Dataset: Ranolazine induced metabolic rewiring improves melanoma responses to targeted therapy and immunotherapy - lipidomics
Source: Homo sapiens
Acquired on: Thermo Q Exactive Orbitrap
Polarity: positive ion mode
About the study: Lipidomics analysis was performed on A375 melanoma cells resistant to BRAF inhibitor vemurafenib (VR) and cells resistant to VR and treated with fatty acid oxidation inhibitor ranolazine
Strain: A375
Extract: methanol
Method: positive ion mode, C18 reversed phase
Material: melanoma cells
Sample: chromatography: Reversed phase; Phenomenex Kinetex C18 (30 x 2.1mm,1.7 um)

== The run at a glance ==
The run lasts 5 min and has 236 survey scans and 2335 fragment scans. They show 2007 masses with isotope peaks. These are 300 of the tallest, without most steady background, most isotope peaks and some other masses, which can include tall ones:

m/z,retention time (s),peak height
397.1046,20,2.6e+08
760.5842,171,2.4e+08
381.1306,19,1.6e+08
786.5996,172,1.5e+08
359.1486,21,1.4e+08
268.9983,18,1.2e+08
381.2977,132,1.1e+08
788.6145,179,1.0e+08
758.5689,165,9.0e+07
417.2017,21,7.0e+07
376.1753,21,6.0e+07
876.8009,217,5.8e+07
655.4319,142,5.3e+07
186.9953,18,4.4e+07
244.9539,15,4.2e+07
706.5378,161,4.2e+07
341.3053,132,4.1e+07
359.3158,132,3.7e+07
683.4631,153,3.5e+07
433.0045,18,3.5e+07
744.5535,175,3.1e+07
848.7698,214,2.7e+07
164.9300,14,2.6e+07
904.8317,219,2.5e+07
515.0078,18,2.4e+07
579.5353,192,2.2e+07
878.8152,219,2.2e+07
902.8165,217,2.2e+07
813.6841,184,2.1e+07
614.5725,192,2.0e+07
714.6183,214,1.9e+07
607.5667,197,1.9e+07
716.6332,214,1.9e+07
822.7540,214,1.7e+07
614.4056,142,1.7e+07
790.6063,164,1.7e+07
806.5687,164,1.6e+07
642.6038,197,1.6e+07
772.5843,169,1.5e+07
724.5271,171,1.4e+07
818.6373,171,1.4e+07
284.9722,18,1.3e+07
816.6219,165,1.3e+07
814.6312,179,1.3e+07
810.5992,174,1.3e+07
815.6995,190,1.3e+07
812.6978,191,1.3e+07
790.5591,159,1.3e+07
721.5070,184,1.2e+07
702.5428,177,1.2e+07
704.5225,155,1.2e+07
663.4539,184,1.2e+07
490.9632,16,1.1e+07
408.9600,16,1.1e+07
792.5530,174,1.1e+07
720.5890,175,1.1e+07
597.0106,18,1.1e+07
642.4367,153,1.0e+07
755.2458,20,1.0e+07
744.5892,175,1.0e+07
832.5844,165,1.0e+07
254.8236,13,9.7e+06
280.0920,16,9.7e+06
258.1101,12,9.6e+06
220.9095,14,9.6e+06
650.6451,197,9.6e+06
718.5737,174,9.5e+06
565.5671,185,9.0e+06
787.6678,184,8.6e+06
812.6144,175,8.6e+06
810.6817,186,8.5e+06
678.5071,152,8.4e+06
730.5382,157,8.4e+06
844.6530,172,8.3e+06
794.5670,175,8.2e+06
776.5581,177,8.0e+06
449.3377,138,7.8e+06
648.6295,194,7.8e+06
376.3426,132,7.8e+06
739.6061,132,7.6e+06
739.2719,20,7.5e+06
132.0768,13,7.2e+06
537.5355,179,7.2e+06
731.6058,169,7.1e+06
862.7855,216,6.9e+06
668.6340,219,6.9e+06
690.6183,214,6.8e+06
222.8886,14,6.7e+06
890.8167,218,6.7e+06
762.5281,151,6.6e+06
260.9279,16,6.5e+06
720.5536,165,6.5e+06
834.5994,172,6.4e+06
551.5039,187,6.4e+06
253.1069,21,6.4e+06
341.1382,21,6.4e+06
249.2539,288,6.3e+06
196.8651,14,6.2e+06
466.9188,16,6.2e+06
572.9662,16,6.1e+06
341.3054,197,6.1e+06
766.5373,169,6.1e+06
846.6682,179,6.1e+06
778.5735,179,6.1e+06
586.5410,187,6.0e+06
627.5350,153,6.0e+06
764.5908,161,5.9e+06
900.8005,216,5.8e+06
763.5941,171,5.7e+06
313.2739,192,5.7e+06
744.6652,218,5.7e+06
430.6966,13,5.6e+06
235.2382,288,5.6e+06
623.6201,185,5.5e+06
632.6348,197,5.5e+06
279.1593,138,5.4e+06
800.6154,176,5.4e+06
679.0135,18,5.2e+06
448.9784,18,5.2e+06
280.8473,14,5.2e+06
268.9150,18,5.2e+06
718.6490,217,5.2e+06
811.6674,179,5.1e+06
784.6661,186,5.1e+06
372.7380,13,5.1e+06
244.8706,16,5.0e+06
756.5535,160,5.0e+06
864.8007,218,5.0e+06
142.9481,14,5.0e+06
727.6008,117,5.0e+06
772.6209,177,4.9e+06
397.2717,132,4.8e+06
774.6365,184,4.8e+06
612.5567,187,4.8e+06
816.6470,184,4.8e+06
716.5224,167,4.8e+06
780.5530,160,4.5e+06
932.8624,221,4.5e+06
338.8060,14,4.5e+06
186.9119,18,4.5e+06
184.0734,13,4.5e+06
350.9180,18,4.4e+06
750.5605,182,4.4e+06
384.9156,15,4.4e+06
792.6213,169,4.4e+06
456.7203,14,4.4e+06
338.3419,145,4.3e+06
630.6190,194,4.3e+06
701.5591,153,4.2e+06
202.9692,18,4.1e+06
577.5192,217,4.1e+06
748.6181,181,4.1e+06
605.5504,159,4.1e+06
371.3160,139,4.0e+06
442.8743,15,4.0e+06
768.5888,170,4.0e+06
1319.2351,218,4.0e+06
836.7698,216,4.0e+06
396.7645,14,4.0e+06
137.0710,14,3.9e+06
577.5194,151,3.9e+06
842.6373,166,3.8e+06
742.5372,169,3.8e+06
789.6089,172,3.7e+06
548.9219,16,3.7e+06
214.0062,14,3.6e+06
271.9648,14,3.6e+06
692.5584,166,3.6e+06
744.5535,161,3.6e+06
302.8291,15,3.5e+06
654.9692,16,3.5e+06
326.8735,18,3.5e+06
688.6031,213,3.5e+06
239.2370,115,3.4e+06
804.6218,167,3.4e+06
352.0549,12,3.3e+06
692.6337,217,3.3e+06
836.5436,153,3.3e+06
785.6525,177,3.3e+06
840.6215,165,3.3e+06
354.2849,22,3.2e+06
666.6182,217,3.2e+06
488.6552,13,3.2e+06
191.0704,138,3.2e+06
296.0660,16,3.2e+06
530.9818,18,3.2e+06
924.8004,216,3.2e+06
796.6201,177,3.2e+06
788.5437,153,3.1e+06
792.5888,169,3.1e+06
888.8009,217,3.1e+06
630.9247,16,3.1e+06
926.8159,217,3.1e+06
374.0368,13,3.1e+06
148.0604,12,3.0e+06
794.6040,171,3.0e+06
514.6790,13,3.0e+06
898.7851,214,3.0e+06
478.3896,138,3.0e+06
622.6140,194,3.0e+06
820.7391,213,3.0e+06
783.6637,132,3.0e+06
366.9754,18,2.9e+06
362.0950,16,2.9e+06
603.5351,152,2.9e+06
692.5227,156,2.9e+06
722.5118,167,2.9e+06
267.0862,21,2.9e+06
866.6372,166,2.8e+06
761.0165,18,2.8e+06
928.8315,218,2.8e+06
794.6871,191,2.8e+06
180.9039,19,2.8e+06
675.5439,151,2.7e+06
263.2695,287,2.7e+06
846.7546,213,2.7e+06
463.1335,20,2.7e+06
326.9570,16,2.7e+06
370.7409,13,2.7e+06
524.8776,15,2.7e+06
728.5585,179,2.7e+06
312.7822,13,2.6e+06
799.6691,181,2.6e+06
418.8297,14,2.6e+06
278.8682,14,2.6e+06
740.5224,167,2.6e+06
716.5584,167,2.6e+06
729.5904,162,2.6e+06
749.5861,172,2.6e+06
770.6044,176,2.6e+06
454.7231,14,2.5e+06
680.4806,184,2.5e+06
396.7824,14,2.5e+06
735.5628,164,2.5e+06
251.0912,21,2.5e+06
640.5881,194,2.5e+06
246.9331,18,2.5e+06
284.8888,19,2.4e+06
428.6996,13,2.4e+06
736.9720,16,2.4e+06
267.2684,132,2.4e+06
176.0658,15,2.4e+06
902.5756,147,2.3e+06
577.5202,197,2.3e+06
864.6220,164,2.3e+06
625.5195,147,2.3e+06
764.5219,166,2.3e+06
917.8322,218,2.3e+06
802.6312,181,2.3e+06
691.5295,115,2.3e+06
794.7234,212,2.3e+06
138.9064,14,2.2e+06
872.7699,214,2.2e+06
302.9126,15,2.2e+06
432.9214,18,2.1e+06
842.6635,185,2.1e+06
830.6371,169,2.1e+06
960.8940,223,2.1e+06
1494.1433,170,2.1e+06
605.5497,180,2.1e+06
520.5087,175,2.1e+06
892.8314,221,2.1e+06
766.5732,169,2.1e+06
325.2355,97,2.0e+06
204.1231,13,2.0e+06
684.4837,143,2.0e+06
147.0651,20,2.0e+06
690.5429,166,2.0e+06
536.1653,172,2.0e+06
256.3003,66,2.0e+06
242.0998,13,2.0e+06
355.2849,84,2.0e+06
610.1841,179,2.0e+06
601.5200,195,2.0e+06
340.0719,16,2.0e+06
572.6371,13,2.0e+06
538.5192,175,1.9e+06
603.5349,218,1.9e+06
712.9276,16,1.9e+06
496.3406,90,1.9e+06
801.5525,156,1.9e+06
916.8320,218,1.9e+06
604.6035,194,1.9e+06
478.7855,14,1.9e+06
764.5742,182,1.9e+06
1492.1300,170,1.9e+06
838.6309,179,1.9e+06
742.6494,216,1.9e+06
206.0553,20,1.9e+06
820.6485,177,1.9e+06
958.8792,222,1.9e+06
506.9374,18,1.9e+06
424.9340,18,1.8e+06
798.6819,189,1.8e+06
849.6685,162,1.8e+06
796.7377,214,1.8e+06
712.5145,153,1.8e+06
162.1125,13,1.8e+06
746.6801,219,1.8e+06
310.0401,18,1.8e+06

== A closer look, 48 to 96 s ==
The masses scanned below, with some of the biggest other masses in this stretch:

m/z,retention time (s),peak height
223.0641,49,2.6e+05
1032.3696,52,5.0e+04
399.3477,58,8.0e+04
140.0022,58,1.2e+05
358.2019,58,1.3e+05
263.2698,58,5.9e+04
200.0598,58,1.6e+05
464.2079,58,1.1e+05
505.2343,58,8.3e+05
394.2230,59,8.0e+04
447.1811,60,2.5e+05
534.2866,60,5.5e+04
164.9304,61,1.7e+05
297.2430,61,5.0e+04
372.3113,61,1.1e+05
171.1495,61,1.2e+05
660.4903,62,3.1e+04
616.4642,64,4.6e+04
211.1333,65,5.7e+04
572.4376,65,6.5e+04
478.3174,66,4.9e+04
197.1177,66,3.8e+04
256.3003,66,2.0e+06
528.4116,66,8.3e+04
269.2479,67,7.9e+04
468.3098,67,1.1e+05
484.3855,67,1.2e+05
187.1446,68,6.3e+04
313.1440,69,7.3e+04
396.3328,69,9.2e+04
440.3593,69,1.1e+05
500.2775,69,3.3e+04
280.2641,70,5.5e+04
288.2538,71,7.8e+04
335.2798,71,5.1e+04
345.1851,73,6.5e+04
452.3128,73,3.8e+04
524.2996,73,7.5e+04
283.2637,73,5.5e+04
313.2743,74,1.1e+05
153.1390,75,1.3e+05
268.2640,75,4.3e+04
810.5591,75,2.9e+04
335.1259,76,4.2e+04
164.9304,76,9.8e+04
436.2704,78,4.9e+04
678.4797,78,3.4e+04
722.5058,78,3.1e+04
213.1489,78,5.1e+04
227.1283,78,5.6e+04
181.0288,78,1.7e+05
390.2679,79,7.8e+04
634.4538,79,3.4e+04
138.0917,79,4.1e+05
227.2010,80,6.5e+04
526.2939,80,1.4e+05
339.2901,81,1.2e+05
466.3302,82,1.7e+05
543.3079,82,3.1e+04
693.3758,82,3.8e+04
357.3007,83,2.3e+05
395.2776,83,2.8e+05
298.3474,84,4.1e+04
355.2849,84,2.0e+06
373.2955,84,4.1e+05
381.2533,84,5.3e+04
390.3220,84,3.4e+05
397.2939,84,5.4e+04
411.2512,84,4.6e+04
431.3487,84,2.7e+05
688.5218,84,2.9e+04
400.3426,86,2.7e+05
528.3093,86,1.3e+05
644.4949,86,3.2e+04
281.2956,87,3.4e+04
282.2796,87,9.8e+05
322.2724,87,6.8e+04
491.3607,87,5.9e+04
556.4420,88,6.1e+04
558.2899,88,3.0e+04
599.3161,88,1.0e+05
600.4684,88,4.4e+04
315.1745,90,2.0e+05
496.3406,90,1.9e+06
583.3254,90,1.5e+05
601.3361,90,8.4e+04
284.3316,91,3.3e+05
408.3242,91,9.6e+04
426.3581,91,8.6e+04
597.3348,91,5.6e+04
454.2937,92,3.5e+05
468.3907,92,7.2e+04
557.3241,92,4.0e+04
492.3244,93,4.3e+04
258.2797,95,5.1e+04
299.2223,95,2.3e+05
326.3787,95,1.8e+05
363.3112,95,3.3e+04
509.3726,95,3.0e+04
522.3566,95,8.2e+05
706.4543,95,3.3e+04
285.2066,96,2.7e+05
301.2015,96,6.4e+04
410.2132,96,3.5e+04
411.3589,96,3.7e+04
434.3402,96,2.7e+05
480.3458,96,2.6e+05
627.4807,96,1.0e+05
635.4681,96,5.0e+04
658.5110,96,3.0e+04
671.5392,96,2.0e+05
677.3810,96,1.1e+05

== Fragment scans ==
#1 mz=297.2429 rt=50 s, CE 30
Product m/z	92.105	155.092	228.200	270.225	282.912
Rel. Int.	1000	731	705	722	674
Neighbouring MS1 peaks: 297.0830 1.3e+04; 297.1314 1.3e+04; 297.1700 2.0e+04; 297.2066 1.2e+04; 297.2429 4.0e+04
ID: Ion formula probably C18H33O3+. Some main peaks are unassigned, so the spectrum may be mixed. The spectrum may be mixed.

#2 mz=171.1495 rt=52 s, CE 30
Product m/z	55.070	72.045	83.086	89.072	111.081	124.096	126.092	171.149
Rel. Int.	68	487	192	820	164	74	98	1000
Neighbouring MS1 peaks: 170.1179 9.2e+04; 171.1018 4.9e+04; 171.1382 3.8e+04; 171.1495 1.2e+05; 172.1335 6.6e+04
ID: [M+H]+ of C9H18N2O; best candidate, uncertain: 3-Cyclohexyl-1,1-dimethylurea, CN(C)C(=O)NC1CCCCC1. Estimated probability 0.65. The spectrum may be mixed.
Candidates for C9H18N2O [M+H]+, with the chance of each: 3-Cyclohexyl-1,1-dimethylurea, CN(C)C(=O)NC1CCCCC1: 65%; not listed: 35%
Peak assignments: 72.045 C3H6NO+; 83.086 C6H11+; 89.072 C3H9N2O+; 111.081 C7H11O+; 126.092 C7H12NO+; 171.149 precursor

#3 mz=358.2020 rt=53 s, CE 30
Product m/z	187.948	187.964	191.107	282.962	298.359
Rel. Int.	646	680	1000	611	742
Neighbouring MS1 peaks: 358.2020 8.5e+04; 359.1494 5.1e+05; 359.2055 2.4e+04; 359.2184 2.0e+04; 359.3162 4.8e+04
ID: Ion formula probably C21H28NO4+. Some main peaks are unassigned, so the spectrum may be mixed.

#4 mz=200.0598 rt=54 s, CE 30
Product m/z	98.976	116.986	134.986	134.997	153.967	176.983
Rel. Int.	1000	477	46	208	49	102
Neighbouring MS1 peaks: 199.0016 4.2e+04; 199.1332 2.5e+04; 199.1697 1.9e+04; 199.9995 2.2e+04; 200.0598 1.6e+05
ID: Probably not a sample metabolite as such: calcium adduct ion, CaC7H14NO3+. Estimated probability 0.78.

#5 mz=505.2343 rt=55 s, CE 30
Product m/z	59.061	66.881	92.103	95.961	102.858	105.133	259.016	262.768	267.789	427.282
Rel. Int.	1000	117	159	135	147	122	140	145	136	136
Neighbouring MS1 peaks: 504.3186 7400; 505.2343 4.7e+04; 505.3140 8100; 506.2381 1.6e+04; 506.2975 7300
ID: By mass alone: 59.061 C2H7N2+. Tentative formulas, best first: C29H33N2O6+, score 0.09.

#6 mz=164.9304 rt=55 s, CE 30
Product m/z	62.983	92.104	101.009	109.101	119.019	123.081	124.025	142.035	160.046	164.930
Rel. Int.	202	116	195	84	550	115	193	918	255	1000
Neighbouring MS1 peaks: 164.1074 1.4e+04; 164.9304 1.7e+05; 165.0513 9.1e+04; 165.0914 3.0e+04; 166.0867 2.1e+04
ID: Unknown.

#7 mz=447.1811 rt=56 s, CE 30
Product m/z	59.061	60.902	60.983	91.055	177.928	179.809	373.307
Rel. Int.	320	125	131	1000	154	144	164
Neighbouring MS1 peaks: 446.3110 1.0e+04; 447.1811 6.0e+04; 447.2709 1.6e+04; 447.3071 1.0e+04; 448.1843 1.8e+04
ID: By mass alone: 91.055 C7H7+, 59.061 C2H7N2+. Often a marker: 91.055 (benzyl or tropylium); isomers are possible. Tentative formulas, best first: C15H31N2O13+, score 0.09.

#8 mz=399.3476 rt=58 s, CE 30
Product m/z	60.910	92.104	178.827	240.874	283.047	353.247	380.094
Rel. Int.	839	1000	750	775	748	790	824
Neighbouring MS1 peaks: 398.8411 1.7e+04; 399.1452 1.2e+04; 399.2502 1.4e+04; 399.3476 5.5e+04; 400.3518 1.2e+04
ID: Ion formula probably C24H47O4+. This scan alone may not settle the call. Some main peaks are unassigned, so the spectrum may be mixed. The spectrum may be mixed.

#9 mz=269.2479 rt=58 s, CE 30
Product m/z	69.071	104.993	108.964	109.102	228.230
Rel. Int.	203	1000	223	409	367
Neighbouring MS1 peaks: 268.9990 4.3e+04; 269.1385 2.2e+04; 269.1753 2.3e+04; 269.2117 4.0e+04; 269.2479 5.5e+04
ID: Ion formula probably C17H33O2+. Some main peaks are unassigned, so the spectrum may be mixed. The spectrum may be mixed.

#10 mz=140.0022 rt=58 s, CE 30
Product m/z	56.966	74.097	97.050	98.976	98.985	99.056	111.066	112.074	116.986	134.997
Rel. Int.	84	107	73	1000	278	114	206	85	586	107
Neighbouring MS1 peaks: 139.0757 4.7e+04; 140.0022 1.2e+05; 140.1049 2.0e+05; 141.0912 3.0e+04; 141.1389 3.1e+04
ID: Reads as inorganic or metal-containing ion. This scan alone may not settle the call. Estimated probability 0.78. The spectrum may be mixed.

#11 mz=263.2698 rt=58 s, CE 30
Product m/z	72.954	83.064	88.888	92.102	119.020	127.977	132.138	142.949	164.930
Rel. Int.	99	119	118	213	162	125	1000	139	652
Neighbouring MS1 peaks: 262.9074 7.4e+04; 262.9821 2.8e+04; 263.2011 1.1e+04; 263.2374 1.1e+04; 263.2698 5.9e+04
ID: Ion formula probably C14H35N2O2+. This scan alone may not settle the call. Some main peaks are unassigned, so the spectrum may be mixed. The spectrum may be mixed.

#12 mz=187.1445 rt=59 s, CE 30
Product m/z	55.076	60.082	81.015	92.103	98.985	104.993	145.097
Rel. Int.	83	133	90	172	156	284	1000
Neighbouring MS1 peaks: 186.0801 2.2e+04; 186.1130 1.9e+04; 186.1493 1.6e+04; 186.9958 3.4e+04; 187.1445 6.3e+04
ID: Ion formula probably C9H19N2O2+. Another ion of the same compound would help confirm this. Estimated probability 0.89. The spectrum may be mixed.
Peak assignments: 60.082 C3H10N+; 145.097 C6H13N2O2+

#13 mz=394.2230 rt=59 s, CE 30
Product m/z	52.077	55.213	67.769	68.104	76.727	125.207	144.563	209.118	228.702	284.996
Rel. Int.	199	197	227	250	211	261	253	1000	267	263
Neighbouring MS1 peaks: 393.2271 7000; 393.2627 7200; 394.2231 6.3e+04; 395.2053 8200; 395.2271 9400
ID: Ion formula C21H32NO6+; adduct and structure open. This scan alone may not settle the call. Some main peaks are unassigned, so the spectrum may be mixed.

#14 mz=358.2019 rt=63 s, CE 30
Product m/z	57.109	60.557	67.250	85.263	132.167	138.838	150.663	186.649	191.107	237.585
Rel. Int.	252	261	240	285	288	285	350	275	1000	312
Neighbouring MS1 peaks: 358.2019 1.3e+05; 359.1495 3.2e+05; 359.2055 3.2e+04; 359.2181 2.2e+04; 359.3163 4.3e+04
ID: Ion formula C21H28NO4+; adduct and structure open. Some main peaks are unassigned, so the spectrum may be mixed.

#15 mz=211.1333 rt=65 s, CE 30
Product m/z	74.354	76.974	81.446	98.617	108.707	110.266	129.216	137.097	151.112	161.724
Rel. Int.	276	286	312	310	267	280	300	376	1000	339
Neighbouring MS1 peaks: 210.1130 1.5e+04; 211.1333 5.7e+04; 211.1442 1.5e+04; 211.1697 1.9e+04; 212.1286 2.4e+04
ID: Ion formula probably C12H19O3+. Some main peaks are unassigned, so the spectrum may be mixed. The spectrum may be mixed.

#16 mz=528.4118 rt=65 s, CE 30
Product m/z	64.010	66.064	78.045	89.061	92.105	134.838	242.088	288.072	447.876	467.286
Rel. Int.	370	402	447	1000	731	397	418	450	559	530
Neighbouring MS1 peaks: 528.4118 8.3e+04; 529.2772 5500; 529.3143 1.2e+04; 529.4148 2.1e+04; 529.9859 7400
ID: Ion formula C26H58NO9+; adduct and structure open. This scan alone may not settle the call. Some main peaks are unassigned, so the spectrum may be mixed.

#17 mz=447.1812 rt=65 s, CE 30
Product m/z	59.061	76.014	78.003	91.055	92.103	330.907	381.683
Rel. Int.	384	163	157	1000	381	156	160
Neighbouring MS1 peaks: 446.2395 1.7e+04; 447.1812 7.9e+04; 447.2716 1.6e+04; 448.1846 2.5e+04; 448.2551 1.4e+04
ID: By mass alone: 91.055 C7H7+, 59.061 C2H7N2+. Often a marker: 91.055 (benzyl or tropylium); isomers are possible.

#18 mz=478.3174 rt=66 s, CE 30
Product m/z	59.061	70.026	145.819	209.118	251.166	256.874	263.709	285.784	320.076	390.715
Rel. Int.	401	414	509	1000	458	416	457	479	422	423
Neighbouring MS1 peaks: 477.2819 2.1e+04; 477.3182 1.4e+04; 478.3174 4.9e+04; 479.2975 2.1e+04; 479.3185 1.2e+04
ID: Ion formula C27H44NO6+; adduct and structure open. This scan alone may not settle the call. Some main peaks are unassigned, so the spectrum may be mixed.

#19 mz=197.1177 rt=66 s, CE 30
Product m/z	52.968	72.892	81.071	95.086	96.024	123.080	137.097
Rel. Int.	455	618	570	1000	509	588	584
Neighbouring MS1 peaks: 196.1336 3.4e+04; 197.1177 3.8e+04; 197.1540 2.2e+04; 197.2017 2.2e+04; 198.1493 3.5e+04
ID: Ion formula probably C11H17O3+. The spectrum may be mixed.

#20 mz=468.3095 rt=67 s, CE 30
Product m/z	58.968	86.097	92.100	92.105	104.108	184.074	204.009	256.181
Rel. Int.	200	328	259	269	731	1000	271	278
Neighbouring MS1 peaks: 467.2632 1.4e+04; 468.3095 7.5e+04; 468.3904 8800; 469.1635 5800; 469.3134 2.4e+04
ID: Fragments are those of a lysophosphatidylcholine. Mass fits LPC 14:0, C22H46NO7P, as [M+H]+.
Peak assignments: 86.097 C5H12N+; 104.108 C5H14NO+; 184.074 C5H15NO4P+

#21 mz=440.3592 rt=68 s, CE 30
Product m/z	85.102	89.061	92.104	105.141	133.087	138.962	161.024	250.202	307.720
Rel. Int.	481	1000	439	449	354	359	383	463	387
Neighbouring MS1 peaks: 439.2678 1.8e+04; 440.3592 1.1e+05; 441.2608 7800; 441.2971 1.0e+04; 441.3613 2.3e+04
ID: Ion formula C22H50NO7+; adduct and structure open. This scan alone may not settle the call. Estimated probability 0.97.
Peak assignments: 85.102 C6H13+; 89.061 C4H9O2+; 133.087 C6H13O3+; 250.202 C12H28NO4+

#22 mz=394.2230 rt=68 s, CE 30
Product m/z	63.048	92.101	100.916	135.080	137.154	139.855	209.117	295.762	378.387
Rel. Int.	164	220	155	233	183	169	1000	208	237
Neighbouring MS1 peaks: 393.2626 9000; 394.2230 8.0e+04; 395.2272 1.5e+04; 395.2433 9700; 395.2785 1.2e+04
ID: Ion formula probably C21H32NO6+. This scan alone may not settle the call. Some main peaks are unassigned, so the spectrum may be mixed.

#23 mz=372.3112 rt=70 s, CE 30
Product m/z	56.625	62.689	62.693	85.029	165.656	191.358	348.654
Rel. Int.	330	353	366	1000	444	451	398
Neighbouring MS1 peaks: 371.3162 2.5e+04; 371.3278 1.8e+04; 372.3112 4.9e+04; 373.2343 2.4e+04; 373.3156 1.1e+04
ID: Ion formula probably C21H42NO4+. This scan alone may not settle the call. Some main peaks are unassigned, so the spectrum may be mixed.

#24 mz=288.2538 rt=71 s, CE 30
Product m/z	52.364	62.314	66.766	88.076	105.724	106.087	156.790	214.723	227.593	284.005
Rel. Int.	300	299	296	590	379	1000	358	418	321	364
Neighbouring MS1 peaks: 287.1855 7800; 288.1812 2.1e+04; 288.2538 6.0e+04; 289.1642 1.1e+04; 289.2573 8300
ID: [M+H]+ of C16H33NO3; probably Lauryl diethanolamide, CCCCCCCCCCCC(=O)N(CCO)CCO or a near isomer. Some main peaks are unassigned, so the spectrum may be mixed.

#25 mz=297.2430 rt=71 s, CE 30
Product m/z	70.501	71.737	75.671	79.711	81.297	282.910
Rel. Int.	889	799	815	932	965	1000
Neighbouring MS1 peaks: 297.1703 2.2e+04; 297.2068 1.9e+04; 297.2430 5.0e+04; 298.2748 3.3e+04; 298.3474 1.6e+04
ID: Ion formula C18H33O3+; adduct and structure open. This scan alone may not settle the call. Some main peaks are unassigned, so the spectrum may be mixed. The spectrum may be mixed.

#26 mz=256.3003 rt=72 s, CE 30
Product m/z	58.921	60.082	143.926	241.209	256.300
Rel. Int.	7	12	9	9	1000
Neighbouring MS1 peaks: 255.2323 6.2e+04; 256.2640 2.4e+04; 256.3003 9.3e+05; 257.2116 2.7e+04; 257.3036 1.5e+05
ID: Ion formula C17H38N+; adduct and structure open.

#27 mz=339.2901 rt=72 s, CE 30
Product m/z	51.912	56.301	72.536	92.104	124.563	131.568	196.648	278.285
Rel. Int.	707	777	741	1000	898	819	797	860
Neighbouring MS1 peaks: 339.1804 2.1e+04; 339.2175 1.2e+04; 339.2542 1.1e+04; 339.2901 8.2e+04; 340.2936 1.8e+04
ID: Ion formula probably C21H39O3+. This scan alone may not settle the call. Some main peaks are unassigned, so the spectrum may be mixed.

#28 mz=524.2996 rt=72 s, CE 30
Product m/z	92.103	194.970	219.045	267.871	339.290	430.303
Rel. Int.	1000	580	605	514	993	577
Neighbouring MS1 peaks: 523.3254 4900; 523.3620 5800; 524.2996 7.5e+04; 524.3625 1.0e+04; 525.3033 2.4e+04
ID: Ion formula probably C24H47NO9P+.

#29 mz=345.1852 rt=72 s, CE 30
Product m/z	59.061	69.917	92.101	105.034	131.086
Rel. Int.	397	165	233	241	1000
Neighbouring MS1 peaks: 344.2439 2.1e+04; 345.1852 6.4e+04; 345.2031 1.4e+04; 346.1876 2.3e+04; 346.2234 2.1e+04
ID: By mass alone: 131.086 C10H11+, 59.061 C2H7N2+.

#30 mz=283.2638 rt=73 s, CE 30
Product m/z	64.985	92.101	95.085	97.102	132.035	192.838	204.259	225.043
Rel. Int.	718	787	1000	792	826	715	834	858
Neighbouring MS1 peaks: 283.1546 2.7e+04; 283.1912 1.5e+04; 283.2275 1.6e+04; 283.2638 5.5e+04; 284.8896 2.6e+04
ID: Ion formula probably C18H35O2+. Some main peaks are unassigned, so the spectrum may be mixed. The spectrum may be mixed.

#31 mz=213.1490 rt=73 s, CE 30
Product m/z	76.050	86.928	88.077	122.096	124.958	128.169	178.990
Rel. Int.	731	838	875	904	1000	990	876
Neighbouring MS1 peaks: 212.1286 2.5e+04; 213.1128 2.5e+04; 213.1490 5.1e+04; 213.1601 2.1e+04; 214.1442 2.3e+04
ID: Ion formula probably C12H21O3+. This scan alone may not settle the call. Some main peaks are unassigned, so the spectrum may be mixed. The spectrum may be mixed.

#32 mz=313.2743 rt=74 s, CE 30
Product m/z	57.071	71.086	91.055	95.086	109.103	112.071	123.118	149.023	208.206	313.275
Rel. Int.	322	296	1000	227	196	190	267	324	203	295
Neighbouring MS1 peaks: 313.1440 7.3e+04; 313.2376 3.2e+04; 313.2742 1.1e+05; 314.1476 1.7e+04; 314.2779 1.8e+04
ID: A weak lead: MG 16:0, C19H38O4, [M+H-H2O]+. Estimated probability 0.53. The spectrum may be mixed.
Peak assignments: 57.071 C4H9+; 71.086 C5H11+; 91.055 C7H7+; 95.086 C7H11+; 109.103 C8H13+; 123.118 C9H15+; 313.275 precursor

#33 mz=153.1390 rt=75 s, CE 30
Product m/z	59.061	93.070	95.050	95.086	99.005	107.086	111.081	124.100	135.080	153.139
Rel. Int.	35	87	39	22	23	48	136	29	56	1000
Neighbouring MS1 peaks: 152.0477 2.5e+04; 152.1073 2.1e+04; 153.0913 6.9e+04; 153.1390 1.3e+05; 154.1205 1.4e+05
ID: Ion formula probably C9H17N2+.

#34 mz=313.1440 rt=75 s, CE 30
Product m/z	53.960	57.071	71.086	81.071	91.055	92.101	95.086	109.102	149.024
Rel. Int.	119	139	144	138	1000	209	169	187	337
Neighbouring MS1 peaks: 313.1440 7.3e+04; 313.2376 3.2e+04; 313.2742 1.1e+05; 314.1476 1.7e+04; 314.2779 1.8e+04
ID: [M+H]+ of C19H20O4; probably Benzyl butyl phthalate, CCCCOC(=O)c1ccccc1C(=O)OCc1ccccc1 or a near isomer. Estimated probability 0.89. The spectrum may be mixed.
Peak assignments: 57.071 C4H9+; 71.086 C5H11+; 81.071 C6H9+; 91.055 C7H7+; 95.086 C7H11+; 109.102 C8H13+; 149.024 C8H5O3+

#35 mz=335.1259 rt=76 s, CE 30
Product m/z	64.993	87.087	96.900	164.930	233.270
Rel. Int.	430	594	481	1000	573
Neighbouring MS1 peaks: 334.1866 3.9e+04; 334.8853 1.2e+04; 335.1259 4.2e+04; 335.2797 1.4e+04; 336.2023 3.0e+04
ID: Ion formula C19H20NaO4+; adduct and structure open. Another ion of the same compound would help confirm this. Some main peaks are unassigned, so the spectrum may be mixed. The spectrum may be mixed.

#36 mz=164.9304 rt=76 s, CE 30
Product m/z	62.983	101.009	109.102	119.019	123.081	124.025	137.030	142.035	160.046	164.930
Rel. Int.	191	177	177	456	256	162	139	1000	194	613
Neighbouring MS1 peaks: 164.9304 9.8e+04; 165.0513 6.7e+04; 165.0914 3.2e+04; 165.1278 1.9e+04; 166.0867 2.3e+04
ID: No confident match or formula. The spectrum may be mixed.

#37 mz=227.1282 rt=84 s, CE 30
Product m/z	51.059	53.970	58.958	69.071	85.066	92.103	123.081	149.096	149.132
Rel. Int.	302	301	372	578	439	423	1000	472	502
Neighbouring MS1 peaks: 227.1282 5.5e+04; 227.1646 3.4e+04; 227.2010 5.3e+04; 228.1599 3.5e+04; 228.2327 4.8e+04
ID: Ion formula probably C12H19O4+. This scan alone may not settle the call. The spectrum may be mixed.

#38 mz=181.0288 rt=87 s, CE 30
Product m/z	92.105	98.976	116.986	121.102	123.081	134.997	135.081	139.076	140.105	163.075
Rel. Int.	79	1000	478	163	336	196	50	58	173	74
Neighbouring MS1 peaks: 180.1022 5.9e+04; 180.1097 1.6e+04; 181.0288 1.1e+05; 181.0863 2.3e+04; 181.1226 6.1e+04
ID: Probably not a sample metabolite as such: calcium adduct ion, CaC6H9N2O2+. Estimated probability 0.53. The spectrum may be mixed.

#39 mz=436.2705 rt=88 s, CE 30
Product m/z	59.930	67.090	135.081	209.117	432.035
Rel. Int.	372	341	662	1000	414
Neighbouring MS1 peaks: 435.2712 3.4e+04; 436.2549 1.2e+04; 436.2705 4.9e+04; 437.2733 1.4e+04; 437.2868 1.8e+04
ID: Ion formula C24H38NO6+; adduct and structure open. This scan alone may not settle the call.

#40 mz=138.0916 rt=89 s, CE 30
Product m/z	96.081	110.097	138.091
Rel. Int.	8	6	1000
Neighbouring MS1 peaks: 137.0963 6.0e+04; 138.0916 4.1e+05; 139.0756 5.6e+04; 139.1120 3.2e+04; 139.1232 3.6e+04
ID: Ion formula C8H12NO+; adduct and structure open. Estimated probability 0.92.
Peak assignments: 96.081 C6H10N+; 110.097 C7H12N+; 138.091 precursor

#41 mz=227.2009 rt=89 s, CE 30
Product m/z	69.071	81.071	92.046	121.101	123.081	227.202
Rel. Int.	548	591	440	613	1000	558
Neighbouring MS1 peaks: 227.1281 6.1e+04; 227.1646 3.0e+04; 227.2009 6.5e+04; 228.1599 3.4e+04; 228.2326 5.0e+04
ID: Ion formula C14H27O2+; adduct and structure open. Estimated probability 0.98.
Candidates, with the chance of each: 3,5-diethyl-2-methyl-5-[(E)-pent-1-enyl]oxolan-2-ol, CCCC=CC1(CC)CC(CC)C(C)(O)O1 as [M+H]+: 9%; 9E-Dodecenyl acetate, CCC=CCCCCCCCCOC(C)=O as [M+H]+: 5%; hydroxytetradecanoate, CCCCCCCCCCCC(O)CC(=O)O as [M+H-H2O]+: 4%; not listed: 82%
Peak assignments: 69.071 C5H9+; 81.071 C6H9+; 121.101 C9H13+; 123.081 C8H11O+; 227.202 precursor

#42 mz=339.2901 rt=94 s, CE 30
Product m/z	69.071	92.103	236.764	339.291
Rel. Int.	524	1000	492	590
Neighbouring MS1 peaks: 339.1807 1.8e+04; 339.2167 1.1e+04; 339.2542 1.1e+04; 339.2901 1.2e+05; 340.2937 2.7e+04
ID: Ion formula C21H39O3+; adduct and structure open. This scan alone may not settle the call. Some main peaks are unassigned, so the spectrum may be mixed.

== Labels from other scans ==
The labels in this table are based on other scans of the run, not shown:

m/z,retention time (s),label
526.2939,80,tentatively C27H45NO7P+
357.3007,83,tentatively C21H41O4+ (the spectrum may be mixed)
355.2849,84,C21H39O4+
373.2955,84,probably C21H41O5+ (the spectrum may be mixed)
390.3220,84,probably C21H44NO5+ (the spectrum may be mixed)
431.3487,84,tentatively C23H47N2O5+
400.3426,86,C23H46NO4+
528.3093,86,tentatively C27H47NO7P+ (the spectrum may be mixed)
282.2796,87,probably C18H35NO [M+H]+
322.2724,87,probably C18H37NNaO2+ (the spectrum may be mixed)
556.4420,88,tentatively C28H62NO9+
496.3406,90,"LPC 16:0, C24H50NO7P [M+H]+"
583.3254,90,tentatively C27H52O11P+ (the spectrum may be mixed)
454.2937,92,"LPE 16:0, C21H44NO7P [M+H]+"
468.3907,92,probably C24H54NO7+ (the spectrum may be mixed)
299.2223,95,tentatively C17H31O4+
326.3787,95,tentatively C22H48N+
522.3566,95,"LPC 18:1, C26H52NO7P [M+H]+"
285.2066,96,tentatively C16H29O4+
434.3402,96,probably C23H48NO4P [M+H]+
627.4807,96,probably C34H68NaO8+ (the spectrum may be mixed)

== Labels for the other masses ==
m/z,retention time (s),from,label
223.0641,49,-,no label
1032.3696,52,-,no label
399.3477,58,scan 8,tentatively C24H47O4+ (the spectrum may be mixed)
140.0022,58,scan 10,probably an inorganic or metal-containing ion
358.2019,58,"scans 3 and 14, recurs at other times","tentatively C21H28NO4+ (the spectrum may be mixed) (perhaps background, or a peak's tail)"
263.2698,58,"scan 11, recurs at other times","tentatively C14H35N2O2+ (the spectrum may be mixed) (perhaps background, or a peak's tail)"
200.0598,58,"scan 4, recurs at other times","probably a calcium adduct ion (perhaps background, or a peak's tail)"
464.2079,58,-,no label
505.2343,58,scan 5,no label
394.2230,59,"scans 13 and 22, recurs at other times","probably C21H32NO6+ (the spectrum may be mixed) (perhaps background, or a peak's tail)"
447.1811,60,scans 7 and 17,no label
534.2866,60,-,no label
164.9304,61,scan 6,no label
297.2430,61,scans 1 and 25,tentatively C18H33O3+ (the spectrum may be mixed)
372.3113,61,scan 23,tentatively C21H42NO4+ (the spectrum may be mixed)
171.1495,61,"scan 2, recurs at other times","tentatively 3-Cyclohexyl-1,1-dimethylurea, C9H18N2O [M+H]+ (the spectrum may be mixed) (perhaps background, or a peak's tail)"
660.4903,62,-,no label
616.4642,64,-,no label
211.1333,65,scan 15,tentatively C12H19O3+ (the spectrum may be mixed)
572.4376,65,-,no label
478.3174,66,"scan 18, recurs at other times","probably C27H44NO6+ (the spectrum may be mixed) (perhaps background, or a peak's tail)"
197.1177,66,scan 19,tentatively C11H17O3+ (the spectrum may be mixed)
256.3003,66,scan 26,probably C17H38N+
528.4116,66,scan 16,probably C26H58NO9+ (the spectrum may be mixed)
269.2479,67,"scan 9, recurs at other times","tentatively C17H33O2+ (the spectrum may be mixed) (perhaps background, or a peak's tail)"
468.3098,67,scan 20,"LPC 14:0, C22H46NO7P [M+H]+"
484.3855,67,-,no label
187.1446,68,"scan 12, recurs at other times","tentatively C9H19N2O2+ (the spectrum may be mixed) (perhaps background, or a peak's tail)"
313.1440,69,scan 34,"likely Benzyl butyl phthalate or an isomer, C19H20O4 [M+H]+ (the spectrum may be mixed), usually a lab contaminant"
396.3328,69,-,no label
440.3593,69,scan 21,probably C22H50NO7+
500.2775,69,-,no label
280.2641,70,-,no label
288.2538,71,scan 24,"likely Lauryl diethanolamide or an isomer, C16H33NO3 [M+H]+ (the spectrum may be mixed), usually a lab contaminant"
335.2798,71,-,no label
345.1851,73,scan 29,no label
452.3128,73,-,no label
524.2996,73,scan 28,tentatively C24H47NO9P+
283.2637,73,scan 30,tentatively C18H35O2+ (the spectrum may be mixed)
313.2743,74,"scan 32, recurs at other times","tentatively MG 16:0, C19H38O4 [M+H-H2O]+ (the spectrum may be mixed) (perhaps background, or a peak's tail)"
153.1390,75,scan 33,tentatively C9H17N2+
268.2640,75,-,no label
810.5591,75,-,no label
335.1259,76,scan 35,probably C19H20NaO4+ (the spectrum may be mixed)
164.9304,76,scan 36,no label
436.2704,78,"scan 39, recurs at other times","probably C24H38NO6+ (perhaps background, or a peak's tail)"
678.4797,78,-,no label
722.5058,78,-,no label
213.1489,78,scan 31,tentatively C12H21O3+ (the spectrum may be mixed)
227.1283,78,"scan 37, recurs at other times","tentatively C12H19O4+ (the spectrum may be mixed) (perhaps background, or a peak's tail)"
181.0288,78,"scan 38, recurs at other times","probably a calcium adduct ion (perhaps background, or a peak's tail)"
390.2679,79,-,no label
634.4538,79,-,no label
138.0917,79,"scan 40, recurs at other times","C8H12NO+ (perhaps background, or a peak's tail)"
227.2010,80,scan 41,C14H27O2+
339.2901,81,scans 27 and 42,tentatively C21H39O3+ (the spectrum may be mixed)
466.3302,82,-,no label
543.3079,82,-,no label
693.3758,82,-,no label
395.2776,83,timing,probably [M+Na]+ of the molecule that gives 373.2955 (C21H40O5)
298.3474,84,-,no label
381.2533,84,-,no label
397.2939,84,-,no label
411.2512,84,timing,probably [M+K]+ of the molecule that gives 373.2955 (C21H40O5)
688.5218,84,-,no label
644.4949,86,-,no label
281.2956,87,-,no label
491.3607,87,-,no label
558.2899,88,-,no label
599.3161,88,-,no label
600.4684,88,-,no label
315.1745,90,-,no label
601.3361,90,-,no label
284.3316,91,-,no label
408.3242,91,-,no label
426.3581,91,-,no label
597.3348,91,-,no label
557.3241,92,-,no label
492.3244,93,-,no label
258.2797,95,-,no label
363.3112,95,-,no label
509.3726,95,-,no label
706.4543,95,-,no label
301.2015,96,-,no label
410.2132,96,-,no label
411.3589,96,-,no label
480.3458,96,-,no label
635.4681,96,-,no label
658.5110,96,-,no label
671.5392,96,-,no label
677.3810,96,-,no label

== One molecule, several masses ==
- At 84 s, 3 masses probably come from one molecule, C21H40O5: 373.2955 [M+H]+, 395.2776 [M+Na]+ and 411.2512 [M+K]+.